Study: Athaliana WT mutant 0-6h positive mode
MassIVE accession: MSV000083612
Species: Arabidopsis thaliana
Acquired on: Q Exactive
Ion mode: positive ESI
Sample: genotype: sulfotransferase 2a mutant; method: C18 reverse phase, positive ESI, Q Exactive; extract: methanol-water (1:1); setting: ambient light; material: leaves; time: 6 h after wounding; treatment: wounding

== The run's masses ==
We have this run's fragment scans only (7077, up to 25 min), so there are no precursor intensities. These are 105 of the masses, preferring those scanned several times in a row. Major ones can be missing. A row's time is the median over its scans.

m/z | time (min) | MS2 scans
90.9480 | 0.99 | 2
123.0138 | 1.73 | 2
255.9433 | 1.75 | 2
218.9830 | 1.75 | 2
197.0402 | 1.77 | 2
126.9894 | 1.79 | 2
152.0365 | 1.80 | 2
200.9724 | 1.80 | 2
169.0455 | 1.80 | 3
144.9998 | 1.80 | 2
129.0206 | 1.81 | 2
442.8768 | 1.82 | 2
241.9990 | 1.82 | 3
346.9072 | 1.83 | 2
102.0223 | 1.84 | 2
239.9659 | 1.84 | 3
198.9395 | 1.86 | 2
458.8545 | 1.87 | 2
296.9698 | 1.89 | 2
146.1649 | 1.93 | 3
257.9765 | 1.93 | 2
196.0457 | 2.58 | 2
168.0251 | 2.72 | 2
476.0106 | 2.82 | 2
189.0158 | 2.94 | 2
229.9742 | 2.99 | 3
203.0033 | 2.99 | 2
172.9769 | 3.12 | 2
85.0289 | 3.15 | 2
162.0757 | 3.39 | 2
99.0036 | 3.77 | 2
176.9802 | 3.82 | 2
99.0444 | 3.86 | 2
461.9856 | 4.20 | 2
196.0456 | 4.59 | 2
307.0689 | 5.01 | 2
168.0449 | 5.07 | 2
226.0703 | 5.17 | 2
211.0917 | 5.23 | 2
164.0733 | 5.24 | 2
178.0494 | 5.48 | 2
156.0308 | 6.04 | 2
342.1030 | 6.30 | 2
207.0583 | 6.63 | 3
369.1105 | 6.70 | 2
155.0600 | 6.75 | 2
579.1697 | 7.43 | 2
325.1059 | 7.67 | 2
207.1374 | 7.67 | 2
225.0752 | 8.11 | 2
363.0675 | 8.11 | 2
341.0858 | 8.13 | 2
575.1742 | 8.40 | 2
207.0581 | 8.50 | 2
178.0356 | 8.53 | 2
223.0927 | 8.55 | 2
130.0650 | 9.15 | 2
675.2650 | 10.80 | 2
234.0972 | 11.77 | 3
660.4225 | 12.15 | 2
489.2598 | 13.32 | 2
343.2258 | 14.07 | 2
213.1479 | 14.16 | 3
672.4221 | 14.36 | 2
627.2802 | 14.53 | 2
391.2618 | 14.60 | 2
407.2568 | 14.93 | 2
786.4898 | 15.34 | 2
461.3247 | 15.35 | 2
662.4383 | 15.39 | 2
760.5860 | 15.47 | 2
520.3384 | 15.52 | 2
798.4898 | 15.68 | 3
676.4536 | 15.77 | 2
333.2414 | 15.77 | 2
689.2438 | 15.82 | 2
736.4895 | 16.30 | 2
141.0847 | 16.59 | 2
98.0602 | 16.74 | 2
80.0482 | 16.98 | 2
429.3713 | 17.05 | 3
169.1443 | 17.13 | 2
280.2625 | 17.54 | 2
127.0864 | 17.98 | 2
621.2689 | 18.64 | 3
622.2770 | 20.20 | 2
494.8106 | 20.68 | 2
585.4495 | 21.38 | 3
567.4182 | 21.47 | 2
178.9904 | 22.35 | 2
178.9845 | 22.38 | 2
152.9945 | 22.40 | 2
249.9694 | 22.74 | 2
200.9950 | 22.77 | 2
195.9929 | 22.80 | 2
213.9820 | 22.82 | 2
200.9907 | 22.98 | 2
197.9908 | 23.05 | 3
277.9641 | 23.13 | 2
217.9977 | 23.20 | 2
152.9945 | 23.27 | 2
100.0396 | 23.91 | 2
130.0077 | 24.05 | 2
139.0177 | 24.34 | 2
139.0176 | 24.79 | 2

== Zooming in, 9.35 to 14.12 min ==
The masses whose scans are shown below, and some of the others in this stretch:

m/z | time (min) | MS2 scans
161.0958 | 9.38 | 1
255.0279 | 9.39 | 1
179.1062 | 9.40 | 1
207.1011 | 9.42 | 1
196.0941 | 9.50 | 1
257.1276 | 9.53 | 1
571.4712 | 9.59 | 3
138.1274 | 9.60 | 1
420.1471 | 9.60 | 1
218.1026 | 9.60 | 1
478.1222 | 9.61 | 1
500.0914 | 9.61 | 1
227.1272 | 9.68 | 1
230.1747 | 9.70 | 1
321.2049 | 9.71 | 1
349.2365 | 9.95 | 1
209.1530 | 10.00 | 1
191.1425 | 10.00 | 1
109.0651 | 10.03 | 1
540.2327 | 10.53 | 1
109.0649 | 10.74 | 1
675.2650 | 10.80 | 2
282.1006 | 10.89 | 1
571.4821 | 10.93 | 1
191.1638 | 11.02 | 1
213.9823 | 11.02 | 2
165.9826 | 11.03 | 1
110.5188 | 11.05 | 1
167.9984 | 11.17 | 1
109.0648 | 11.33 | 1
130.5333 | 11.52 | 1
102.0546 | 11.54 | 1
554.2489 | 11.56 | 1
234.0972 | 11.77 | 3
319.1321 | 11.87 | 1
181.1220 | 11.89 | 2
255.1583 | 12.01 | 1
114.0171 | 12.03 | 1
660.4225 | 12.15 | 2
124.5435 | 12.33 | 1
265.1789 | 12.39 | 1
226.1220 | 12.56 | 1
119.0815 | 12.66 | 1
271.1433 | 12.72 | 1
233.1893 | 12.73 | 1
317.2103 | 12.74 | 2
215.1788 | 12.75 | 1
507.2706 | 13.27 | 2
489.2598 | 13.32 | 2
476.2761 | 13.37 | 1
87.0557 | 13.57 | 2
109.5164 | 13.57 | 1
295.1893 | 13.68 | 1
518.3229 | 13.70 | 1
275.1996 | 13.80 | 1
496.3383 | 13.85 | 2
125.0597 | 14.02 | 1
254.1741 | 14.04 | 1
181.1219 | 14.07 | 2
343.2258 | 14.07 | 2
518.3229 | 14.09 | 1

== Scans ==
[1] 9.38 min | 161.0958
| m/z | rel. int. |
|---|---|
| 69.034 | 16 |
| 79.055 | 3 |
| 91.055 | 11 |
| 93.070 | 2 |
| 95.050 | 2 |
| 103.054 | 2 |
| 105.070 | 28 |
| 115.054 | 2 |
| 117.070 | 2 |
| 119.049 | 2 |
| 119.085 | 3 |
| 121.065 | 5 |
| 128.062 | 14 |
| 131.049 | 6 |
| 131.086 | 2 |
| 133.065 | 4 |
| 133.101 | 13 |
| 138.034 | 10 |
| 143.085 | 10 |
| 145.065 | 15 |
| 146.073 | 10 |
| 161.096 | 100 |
Ion formula C11H13O+; adduct and structure open.
Annotated peaks: 161.096 C11H13O+ (precursor) | 146.073 C10H10O+• | 145.065 C10H9O+ (CH4 lost) | 143.085 C11H11+ (H2O lost) | 133.101 C10H13+ (CO lost) | 133.065 C9H9O+ (C2H4 lost) | 131.086 C10H11+ (CH2O lost) | 131.049 C9H7O+ (C2H6 lost) | 128.062 C10H8+• | 121.065 C8H9O+ (C3H4 lost) | 119.085 C9H11+ (C2H2O lost) | 119.049 C8H7O+ (C3H6 lost) | 117.070 C9H9+ (C2H4O lost) | 115.054 C9H7+ (C2H6O lost) | 105.070 C8H9+ (C3H4O lost) | 103.054 C8H7+ (C3H6O lost) | 95.050 C6H7O+ (C5H6 lost) | 93.070 C7H9+ (C4H4O lost) | 91.055 C7H7+ (C4H6O lost) | 79.055 C6H7+ (C5H6O lost) | 69.034 C4H5O+ (C7H8 lost)

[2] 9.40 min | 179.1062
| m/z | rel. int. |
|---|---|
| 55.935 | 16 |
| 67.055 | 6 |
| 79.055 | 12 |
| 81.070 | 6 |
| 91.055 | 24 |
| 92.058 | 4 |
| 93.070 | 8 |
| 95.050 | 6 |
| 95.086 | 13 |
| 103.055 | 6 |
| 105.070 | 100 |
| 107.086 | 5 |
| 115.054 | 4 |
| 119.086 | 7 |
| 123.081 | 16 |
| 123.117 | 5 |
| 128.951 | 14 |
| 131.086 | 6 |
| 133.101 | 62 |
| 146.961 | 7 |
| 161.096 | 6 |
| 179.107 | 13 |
Ion formula C11H15O2+; adduct and structure open.
Annotated peaks: 179.107 C11H15O2+ (precursor) | 161.096 C11H13O+ (H2O lost) | 133.101 C10H13+ (CH2O2 lost) | 131.086 C10H11+ (CH4O2 lost) | 123.117 C9H15+ (C2O2 lost) | 123.081 C8H11O+ (C3H4O lost) | 119.086 C9H11+ (C2H4O2 lost) | 115.054 C9H7+ | 107.086 C8H11+ (C3H4O2 lost) | 105.070 C8H9+ (C3H6O2 lost) | 103.055 C8H7+ (C3H8O2 lost) | 95.086 C7H11+ (C4H4O2 lost) | 95.050 C6H7O+ (C5H8O lost) | 93.070 C7H9+ (C4H6O2 lost) | 91.055 C7H7+ (C4H8O2 lost) | 81.070 C6H9+ (C5H6O2 lost) | 79.055 C6H7+ | 67.055 C5H7+

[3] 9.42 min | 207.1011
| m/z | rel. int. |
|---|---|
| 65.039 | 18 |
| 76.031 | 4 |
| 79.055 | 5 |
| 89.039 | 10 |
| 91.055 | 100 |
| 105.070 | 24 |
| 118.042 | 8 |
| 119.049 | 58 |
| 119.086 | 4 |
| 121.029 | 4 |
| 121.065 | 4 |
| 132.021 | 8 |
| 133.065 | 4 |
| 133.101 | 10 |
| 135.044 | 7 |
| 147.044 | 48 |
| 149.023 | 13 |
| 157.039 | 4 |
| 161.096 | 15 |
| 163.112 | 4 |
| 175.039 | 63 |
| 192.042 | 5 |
Ion formula C12H15O3+; adduct and structure open.
Annotated peaks: 163.112 C11H15O+ (CO2 lost) | 161.096 C11H13O+ (CH2O2 lost) | 149.023 C8H5O3+ (C4H10 lost) | 147.044 C9H7O2+ (C3H8O lost) | 135.044 C8H7O2+ (C4H8O lost) | 133.101 C10H13+ (C2H2O3 lost) | 133.065 C9H9O+ (C3H6O2 lost) | 121.029 C7H5O2+ (C5H10O lost) | 119.049 C8H7O+ (C4H8O2 lost) | 105.070 C8H9+ | 91.055 C7H7+ | 89.039 C7H5+ | 79.055 C6H7+ | 65.039 C5H5+

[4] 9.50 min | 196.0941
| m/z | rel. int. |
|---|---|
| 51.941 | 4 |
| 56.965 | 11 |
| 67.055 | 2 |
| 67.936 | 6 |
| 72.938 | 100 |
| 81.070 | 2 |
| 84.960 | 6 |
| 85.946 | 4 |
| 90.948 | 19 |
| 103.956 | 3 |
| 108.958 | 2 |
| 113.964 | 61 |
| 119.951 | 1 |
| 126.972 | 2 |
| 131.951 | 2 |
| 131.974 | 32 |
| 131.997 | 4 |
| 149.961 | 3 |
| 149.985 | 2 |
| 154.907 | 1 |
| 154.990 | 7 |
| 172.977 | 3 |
Reads as inorganic or metal-containing ion.

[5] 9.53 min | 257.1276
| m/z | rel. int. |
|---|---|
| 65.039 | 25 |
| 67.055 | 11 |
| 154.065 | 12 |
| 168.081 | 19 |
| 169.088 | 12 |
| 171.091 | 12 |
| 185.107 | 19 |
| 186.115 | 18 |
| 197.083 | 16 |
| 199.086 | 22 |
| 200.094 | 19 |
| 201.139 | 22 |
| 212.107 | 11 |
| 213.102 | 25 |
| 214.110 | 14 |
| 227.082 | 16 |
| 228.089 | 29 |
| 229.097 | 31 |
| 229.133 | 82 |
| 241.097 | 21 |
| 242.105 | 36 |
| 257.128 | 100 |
Ion formula C15H17N2O2+; adduct and structure open.
Annotated peaks: 257.128 C15H17N2O2+ (precursor) | 242.105 C14H14N2O2+• | 241.097 C14H13N2O2+ (CH4 lost) | 229.133 C14H17N2O+ (CO lost) | 229.097 C13H13N2O2+ (C2H4 lost) | 228.089 C13H12N2O2+• | 227.082 C13H11N2O2+ (C2H6 lost) | 214.110 C13H14N2O+• | 213.102 C13H13N2O+ (C2H4O lost) | 212.107 C14H14NO+ (CH3NO lost) | 201.139 C13H17N2+ (C2O2 lost) | 200.094 C12H12N2O+• | 199.086 C12H11N2O+ (C3H6O lost) | 197.083 C13H11NO+• | 186.115 C12H14N2+• | 185.107 C12H13N2+ (C3H4O2 lost) | 171.091 C11H11N2+ (C4H6O2 lost) | 169.088 C12H11N+• | 168.081 C12H10N+ (C3H7NO2 lost) | 154.065 C11H8N+ | 67.055 C5H7+ | 65.039 C5H5+

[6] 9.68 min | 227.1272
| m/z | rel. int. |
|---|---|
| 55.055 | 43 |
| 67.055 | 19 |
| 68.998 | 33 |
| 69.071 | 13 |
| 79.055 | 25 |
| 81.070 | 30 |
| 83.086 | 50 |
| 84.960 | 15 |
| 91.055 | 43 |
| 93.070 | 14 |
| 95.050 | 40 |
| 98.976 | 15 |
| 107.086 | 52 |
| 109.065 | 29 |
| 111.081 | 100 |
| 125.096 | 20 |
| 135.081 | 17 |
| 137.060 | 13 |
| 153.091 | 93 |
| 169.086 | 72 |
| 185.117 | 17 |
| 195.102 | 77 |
C12H19O4+; most likely C12H18O4 as [M+H]+. No structure assigned.
Annotated peaks: 195.102 C11H15O3+ (CH4O lost) | 185.117 C10H17O3+ (C2H2O lost) | 169.086 C9H13O3+ (C3H6O lost) | 153.091 C9H13O2+ (C3H6O2 lost) | 137.060 C8H9O2+ (C4H10O2 lost) | 135.081 C9H11O+ (C3H8O3 lost) | 125.096 C8H13O+ | 111.081 C7H11O+ | 109.065 C7H9O+ | 107.086 C8H11+ | 95.050 C6H7O+ | 93.070 C7H9+ | 91.055 C7H7+ | 83.086 C6H11+ | 81.070 C6H9+ | 79.055 C6H7+ | 69.071 C5H9+ | 68.998 C3HO2+ | 67.055 C5H7+ | 55.055 C4H7+

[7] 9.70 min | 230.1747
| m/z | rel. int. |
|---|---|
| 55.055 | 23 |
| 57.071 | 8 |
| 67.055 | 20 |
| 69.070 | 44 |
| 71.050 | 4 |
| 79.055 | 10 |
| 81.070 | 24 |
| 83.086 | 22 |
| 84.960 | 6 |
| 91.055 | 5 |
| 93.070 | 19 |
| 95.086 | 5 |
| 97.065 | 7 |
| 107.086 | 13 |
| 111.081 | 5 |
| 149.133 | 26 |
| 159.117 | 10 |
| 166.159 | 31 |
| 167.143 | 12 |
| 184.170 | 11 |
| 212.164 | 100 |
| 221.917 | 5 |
C12H24NO3+; most likely C12H23NO3 as [M+H]+. No structure assigned.
Annotated peaks: 212.164 C12H22NO2+ (H2O lost) | 184.170 C11H22NO+ (CH2O2 lost) | 167.143 C11H19O+ (CH5NO2 lost) | 166.159 C11H20N+ (CH2O2 + H2O lost) | 159.117 C12H15+ | 149.133 C11H17+ | 111.081 C7H11O+ | 107.086 C8H11+ | 97.065 C6H9O+ | 95.086 C7H11+ | 93.070 C7H9+ | 91.055 C7H7+ | 83.086 C6H11+ | 81.070 C6H9+ | 79.055 C6H7+ | 71.050 C4H7O+ | 69.070 C5H9+ | 67.055 C5H7+ | 57.071 C4H9+ | 55.055 C4H7+

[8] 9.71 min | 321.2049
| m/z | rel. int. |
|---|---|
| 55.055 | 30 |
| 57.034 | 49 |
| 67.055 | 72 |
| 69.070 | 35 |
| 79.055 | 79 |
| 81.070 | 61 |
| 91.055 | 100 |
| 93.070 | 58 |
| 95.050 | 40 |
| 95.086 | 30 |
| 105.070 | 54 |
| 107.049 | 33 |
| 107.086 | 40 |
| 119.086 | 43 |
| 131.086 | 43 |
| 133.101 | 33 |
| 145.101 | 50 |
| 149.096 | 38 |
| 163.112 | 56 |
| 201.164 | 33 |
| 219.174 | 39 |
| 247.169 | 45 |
Ion formula C19H29O4+; adduct and structure open.
Annotated peaks: 247.169 C16H23O2+ (C3H6O2 lost) | 219.174 C15H23O+ | 201.164 C15H21+ | 163.112 C11H15O+ | 149.096 C10H13O+ | 145.101 C11H13+ | 133.101 C10H13+ | 131.086 C10H11+ | 119.086 C9H11+ | 107.086 C8H11+ | 107.049 C7H7O+ | 105.070 C8H9+ | 95.086 C7H11+ | 95.050 C6H7O+ | 93.070 C7H9+ | 91.055 C7H7+ | 81.070 C6H9+ | 79.055 C6H7+ | 69.070 C5H9+ | 67.055 C5H7+ | 57.034 C3H5O+ | 55.055 C4H7+

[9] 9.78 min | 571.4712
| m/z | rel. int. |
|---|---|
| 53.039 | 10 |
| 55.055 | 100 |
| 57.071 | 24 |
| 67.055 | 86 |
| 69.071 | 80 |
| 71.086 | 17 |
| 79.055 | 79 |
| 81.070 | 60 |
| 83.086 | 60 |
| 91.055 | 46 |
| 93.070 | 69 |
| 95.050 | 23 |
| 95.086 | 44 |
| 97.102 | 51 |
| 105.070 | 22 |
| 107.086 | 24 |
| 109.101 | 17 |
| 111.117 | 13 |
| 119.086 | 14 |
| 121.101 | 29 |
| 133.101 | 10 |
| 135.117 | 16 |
Ion formula C37H63O4+; adduct and structure open.
Annotated peaks: 135.117 C10H15+ | 133.101 C10H13+ | 121.101 C9H13+ | 119.086 C9H11+ | 111.117 C8H15+ | 109.101 C8H13+ | 107.086 C8H11+ | 105.070 C8H9+ | 97.102 C7H13+ | 95.086 C7H11+ | 95.050 C6H7O+ | 93.070 C7H9+ | 91.055 C7H7+ | 83.086 C6H11+ | 81.070 C6H9+ | 79.055 C6H7+ | 71.086 C5H11+ | 69.071 C5H9+ | 67.055 C5H7+ | 57.071 C4H9+ | 55.055 C4H7+ | 53.039 C4H5+

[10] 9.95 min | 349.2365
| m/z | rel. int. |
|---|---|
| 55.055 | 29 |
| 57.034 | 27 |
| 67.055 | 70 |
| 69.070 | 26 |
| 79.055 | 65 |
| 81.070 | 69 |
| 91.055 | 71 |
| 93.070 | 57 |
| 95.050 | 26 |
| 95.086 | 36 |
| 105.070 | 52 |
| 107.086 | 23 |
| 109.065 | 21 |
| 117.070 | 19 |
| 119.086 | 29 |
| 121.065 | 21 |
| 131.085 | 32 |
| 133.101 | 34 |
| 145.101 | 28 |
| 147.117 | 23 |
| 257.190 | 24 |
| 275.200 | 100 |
Ion formula C21H33O4+; adduct and structure open.
Annotated peaks: 275.200 C18H27O2+ (C3H6O2 lost) | 257.190 C18H25O+ (C3H8O3 lost) | 147.117 C11H15+ | 145.101 C11H13+ | 133.101 C10H13+ | 131.085 C10H11+ | 121.065 C8H9O+ | 119.086 C9H11+ | 117.070 C9H9+ | 109.065 C7H9O+ | 107.086 C8H11+ | 105.070 C8H9+ | 95.086 C7H11+ | 95.050 C6H7O+ | 93.070 C7H9+ | 91.055 C7H7+ | 81.070 C6H9+ | 79.055 C6H7+ | 69.070 C5H9+ | 67.055 C5H7+ | 57.034 C3H5O+ | 55.055 C4H7+
Chance of each structure for C21H34O5 [M+H-H2O]+: CCC=CCC1C(=O)C=CC1CCCCCCCC(=O)OCC(O)CO: 0.21 | none of these: 0.79

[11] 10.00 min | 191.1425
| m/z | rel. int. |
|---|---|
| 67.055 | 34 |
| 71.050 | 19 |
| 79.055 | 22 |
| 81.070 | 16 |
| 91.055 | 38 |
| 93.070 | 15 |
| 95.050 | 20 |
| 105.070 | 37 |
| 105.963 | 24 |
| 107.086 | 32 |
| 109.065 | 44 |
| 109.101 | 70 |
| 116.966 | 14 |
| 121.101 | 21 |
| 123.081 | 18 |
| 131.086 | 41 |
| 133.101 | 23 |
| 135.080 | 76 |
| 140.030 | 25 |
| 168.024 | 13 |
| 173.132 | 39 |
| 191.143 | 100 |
Ion formula C13H19O+; adduct and structure open.
Annotated peaks: 191.143 C13H19O+ (precursor) | 173.132 C13H17+ (H2O lost) | 135.080 C9H11O+ (C4H8 lost) | 133.101 C10H13+ (C3H6O lost) | 131.086 C10H11+ (C3H8O lost) | 123.081 C8H11O+ (C5H8 lost) | 121.101 C9H13+ (C4H6O lost) | 109.101 C8H13+ (C5H6O lost) | 109.065 C7H9O+ (C6H10 lost) | 107.086 C8H11+ (C5H8O lost) | 105.070 C8H9+ (C5H10O lost) | 95.050 C6H7O+ (C7H12 lost) | 93.070 C7H9+ (C6H10O lost) | 91.055 C7H7+ | 81.070 C6H9+ | 79.055 C6H7+ | 71.050 C4H7O+ | 67.055 C5H7+

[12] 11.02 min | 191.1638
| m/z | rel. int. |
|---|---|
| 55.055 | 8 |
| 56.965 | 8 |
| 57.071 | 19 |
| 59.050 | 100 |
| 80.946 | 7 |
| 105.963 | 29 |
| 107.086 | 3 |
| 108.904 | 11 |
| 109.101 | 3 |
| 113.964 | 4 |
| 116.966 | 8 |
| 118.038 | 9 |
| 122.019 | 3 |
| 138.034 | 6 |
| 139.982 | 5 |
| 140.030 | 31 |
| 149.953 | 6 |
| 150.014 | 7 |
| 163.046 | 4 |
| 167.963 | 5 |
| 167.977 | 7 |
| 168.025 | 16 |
C10H23O3+; most likely C10H22O3 as [M+H]+. No structure assigned.
Annotated peaks: 59.050 C3H7O+ | 57.071 C4H9+ | 55.055 C4H7+

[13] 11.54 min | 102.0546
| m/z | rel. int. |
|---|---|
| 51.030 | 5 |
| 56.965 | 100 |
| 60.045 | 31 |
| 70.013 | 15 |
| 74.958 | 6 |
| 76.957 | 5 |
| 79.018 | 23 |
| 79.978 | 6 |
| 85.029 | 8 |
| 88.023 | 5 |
Ion formula probably C4H8NO2+. Some main peaks are unassigned, so the spectrum may be mixed.

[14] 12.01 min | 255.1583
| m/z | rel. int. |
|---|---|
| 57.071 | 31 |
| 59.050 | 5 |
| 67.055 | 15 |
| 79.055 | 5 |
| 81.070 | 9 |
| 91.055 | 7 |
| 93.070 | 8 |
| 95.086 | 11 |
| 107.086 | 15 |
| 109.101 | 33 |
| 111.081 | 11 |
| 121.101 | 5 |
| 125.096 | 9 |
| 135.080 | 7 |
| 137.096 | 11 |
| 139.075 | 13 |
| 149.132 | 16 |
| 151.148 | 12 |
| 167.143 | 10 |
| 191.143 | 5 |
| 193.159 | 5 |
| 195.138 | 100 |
Ion formula C14H23O4+; adduct and structure open.
Annotated peaks: 195.138 C12H19O2+ (C2H4O2 lost) | 193.159 C13H21O+ (CH2O3 lost) | 191.143 C13H19O+ (CH2O2 + H2O lost) | 167.143 C11H19O+ (C3H4O3 lost) | 151.148 C11H19+ | 149.132 C11H17+ | 139.075 C8H11O2+ | 137.096 C9H13O+ | 135.080 C9H11O+ | 125.096 C8H13O+ | 121.101 C9H13+ | 111.081 C7H11O+ | 109.101 C8H13+ | 107.086 C8H11+ | 95.086 C7H11+ | 93.070 C7H9+ | 91.055 C7H7+ | 81.070 C6H9+ | 79.055 C6H7+ | 67.055 C5H7+ | 59.050 C3H7O+ | 57.071 C4H9+

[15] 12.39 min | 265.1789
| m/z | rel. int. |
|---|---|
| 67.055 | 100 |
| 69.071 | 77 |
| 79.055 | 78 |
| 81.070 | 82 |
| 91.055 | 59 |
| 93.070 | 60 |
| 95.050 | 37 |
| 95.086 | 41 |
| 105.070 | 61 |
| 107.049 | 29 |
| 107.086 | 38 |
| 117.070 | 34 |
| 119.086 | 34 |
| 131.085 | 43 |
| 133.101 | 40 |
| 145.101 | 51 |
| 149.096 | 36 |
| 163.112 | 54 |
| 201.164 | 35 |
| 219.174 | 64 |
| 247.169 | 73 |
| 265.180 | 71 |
Ion formula C16H25O3+; adduct and structure open.
Annotated peaks: 265.180 C16H25O3+ (precursor) | 247.169 C16H23O2+ (H2O lost) | 219.174 C15H23O+ (CH2O2 lost) | 201.164 C15H21+ (CH2O2 + H2O lost) | 163.112 C11H15O+ | 149.096 C10H13O+ | 145.101 C11H13+ | 133.101 C10H13+ | 131.085 C10H11+ | 119.086 C9H11+ | 117.070 C9H9+ | 107.086 C8H11+ | 107.049 C7H7O+ | 105.070 C8H9+ | 95.086 C7H11+ | 95.050 C6H7O+ | 93.070 C7H9+ | 91.055 C7H7+ | 81.070 C6H9+ | 79.055 C6H7+ | 69.071 C5H9+ | 67.055 C5H7+

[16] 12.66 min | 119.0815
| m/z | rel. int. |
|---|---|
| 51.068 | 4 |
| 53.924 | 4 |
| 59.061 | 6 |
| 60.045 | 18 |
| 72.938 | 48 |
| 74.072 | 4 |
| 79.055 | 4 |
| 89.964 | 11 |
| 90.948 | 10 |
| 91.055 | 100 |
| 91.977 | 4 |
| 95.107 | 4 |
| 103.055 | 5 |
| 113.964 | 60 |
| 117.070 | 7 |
Ion formula probably C4H11N2O2+. Some main peaks are unassigned, so the spectrum may be mixed.

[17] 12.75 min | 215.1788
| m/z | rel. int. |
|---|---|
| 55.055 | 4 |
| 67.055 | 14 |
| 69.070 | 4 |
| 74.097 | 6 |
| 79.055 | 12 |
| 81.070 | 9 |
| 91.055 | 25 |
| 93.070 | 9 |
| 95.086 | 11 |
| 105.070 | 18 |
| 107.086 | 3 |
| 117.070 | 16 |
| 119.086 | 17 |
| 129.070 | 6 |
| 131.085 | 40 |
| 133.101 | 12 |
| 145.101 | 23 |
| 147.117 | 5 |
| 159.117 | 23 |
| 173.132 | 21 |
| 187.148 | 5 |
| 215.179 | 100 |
Ion formula C16H23+; adduct and structure open.
Annotated peaks: 215.179 C16H23+ (precursor) | 187.148 C14H19+ (C2H4 lost) | 173.132 C13H17+ (C3H6 lost) | 159.117 C12H15+ (C4H8 lost) | 147.117 C11H15+ (C5H8 lost) | 145.101 C11H13+ (C5H10 lost) | 133.101 C10H13+ (C6H10 lost) | 131.085 C10H11+ (C6H12 lost) | 129.070 C10H9+ (C6H14 lost) | 119.086 C9H11+ (C7H12 lost) | 117.070 C9H9+ (C7H14 lost) | 107.086 C8H11+ | 105.070 C8H9+ | 95.086 C7H11+ | 93.070 C7H9+ | 91.055 C7H7+ | 81.070 C6H9+ | 79.055 C6H7+ | 69.070 C5H9+ | 67.055 C5H7+ | 55.055 C4H7+

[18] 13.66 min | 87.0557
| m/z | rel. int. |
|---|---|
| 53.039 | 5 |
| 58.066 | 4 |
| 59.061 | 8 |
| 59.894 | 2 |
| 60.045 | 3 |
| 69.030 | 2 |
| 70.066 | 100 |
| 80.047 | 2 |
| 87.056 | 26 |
Low-mass fragments fit 59.061 C2H7N2+. No confident formula. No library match.

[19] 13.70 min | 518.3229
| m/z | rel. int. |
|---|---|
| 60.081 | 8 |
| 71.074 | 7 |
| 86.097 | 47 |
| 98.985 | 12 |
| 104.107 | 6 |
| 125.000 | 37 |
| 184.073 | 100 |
Ion formula C24H50NNaO7P+; adduct and structure open. Another ion of the same compound would help confirm this.
Annotated peaks: 104.107 C5H14NO+ | 86.097 C5H12N+ | 60.081 C3H10N+

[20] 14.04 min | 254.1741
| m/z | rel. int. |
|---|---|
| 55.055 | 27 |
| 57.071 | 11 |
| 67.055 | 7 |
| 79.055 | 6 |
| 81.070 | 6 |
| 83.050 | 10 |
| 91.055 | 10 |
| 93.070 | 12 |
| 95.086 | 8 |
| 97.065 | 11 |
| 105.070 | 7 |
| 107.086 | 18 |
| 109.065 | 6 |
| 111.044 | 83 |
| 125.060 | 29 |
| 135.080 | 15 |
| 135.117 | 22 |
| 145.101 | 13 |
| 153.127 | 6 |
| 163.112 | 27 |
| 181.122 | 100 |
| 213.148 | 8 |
Ion formula C14H24NO3+; adduct and structure open. Another ion of the same compound would help confirm this.
Annotated peaks: 213.148 C12H21O3+ (C2H3N lost) | 181.122 C11H17O2+ (C3H7NO lost) | 163.112 C11H15O+ (C3H9NO2 lost) | 153.127 C10H17O+ | 145.101 C11H13+ | 135.117 C10H15+ | 135.080 C9H11O+ | 125.060 C7H9O2+ | 111.044 C6H7O2+ | 109.065 C7H9O+ | 107.086 C8H11+ | 105.070 C8H9+ | 97.065 C6H9O+ | 95.086 C7H11+ | 93.070 C7H9+ | 91.055 C7H7+ | 83.050 C5H7O+ | 81.070 C6H9+ | 79.055 C6H7+ | 67.055 C5H7+ | 57.071 C4H9+ | 55.055 C4H7+

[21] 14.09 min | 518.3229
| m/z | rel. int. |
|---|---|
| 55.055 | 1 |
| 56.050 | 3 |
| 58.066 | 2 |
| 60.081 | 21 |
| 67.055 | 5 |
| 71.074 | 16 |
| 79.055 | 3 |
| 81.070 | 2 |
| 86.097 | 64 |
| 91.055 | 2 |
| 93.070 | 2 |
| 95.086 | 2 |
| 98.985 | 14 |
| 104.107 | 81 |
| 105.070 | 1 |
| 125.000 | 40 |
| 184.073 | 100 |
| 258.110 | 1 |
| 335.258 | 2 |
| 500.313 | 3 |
Ion formula C24H50NNaO7P+; adduct and structure open. Another ion of the same compound would help confirm this.
Annotated peaks: 104.107 C5H14NO+ | 86.097 C5H12N+ | 67.055 C5H7+ | 60.081 C3H10N+

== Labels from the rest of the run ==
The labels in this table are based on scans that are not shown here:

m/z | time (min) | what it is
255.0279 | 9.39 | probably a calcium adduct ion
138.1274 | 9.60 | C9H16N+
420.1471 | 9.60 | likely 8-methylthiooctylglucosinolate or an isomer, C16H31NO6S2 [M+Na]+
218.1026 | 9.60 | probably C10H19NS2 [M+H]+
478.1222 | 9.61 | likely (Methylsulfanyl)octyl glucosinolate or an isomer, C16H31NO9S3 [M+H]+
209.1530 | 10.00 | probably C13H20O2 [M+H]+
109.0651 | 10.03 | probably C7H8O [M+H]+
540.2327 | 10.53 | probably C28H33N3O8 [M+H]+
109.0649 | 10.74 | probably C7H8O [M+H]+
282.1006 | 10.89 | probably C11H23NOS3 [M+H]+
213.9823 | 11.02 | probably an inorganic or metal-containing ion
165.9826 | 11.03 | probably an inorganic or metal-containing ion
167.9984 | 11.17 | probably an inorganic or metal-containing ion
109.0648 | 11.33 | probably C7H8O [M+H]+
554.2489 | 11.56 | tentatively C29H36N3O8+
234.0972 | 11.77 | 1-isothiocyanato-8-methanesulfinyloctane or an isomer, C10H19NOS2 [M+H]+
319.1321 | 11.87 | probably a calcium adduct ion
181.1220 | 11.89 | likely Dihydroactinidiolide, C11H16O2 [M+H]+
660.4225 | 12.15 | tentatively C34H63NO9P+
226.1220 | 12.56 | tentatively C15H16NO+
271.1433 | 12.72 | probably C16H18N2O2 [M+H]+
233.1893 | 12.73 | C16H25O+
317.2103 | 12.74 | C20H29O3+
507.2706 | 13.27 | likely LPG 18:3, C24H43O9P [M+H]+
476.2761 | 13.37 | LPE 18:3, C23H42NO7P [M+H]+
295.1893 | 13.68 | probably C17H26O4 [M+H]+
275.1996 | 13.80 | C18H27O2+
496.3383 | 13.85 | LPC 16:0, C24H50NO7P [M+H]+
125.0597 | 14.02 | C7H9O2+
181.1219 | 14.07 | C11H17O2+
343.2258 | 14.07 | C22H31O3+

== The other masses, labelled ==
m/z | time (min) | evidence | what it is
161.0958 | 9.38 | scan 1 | C11H13O+
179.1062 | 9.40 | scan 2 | C11H15O2+
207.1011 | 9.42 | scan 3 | C12H15O3+
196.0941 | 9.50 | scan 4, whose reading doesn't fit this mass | unlabelled
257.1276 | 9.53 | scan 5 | C15H17N2O2+
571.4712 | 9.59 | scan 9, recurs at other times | C37H63O4+ (perhaps background, or a peak's tail)
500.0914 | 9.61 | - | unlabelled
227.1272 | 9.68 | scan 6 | probably C12H18O4 [M+H]+
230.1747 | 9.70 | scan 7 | probably C12H23NO3 [M+H]+
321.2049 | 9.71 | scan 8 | C19H29O4+
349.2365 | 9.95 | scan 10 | C21H33O4+
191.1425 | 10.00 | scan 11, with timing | probably [M+H-H2O]+ of the molecule that gives 209.1530 (C13H20O2)
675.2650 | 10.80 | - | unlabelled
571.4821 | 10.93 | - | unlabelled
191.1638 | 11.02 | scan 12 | probably C10H22O3 [M+H]+
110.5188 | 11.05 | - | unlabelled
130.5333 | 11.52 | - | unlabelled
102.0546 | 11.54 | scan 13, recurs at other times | tentatively C4H8NO2+ (the spectrum may be mixed) (perhaps background, or a peak's tail)
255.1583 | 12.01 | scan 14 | C14H23O4+
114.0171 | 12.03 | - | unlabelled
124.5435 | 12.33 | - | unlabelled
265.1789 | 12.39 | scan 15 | C16H25O3+
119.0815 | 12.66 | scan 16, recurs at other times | tentatively C4H11N2O2+ (the spectrum may be mixed) (perhaps background, or a peak's tail)
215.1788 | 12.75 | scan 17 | C16H23+
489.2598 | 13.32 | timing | probably [M+H-H2O]+ of the molecule that gives 507.2706 (likely LPG 18:3)
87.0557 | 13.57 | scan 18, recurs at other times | unlabelled (perhaps background, or a peak's tail)
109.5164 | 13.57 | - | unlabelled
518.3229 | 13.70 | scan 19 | probably C24H50NNaO7P+
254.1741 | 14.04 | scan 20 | probably C14H24NO3+
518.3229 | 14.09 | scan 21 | probably C24H50NNaO7P+

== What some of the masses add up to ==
- At 10.00 min, 2 masses probably come from one molecule, C13H20O2: 209.1530 [M+H]+ and 191.1425 [M+H-H2O]+.
- At 13.27 min, 2 masses probably come from one molecule, likely LPG 18:3 (C24H43O9P): 507.2706 [M+H]+ and 489.2598 [M+H-H2O]+.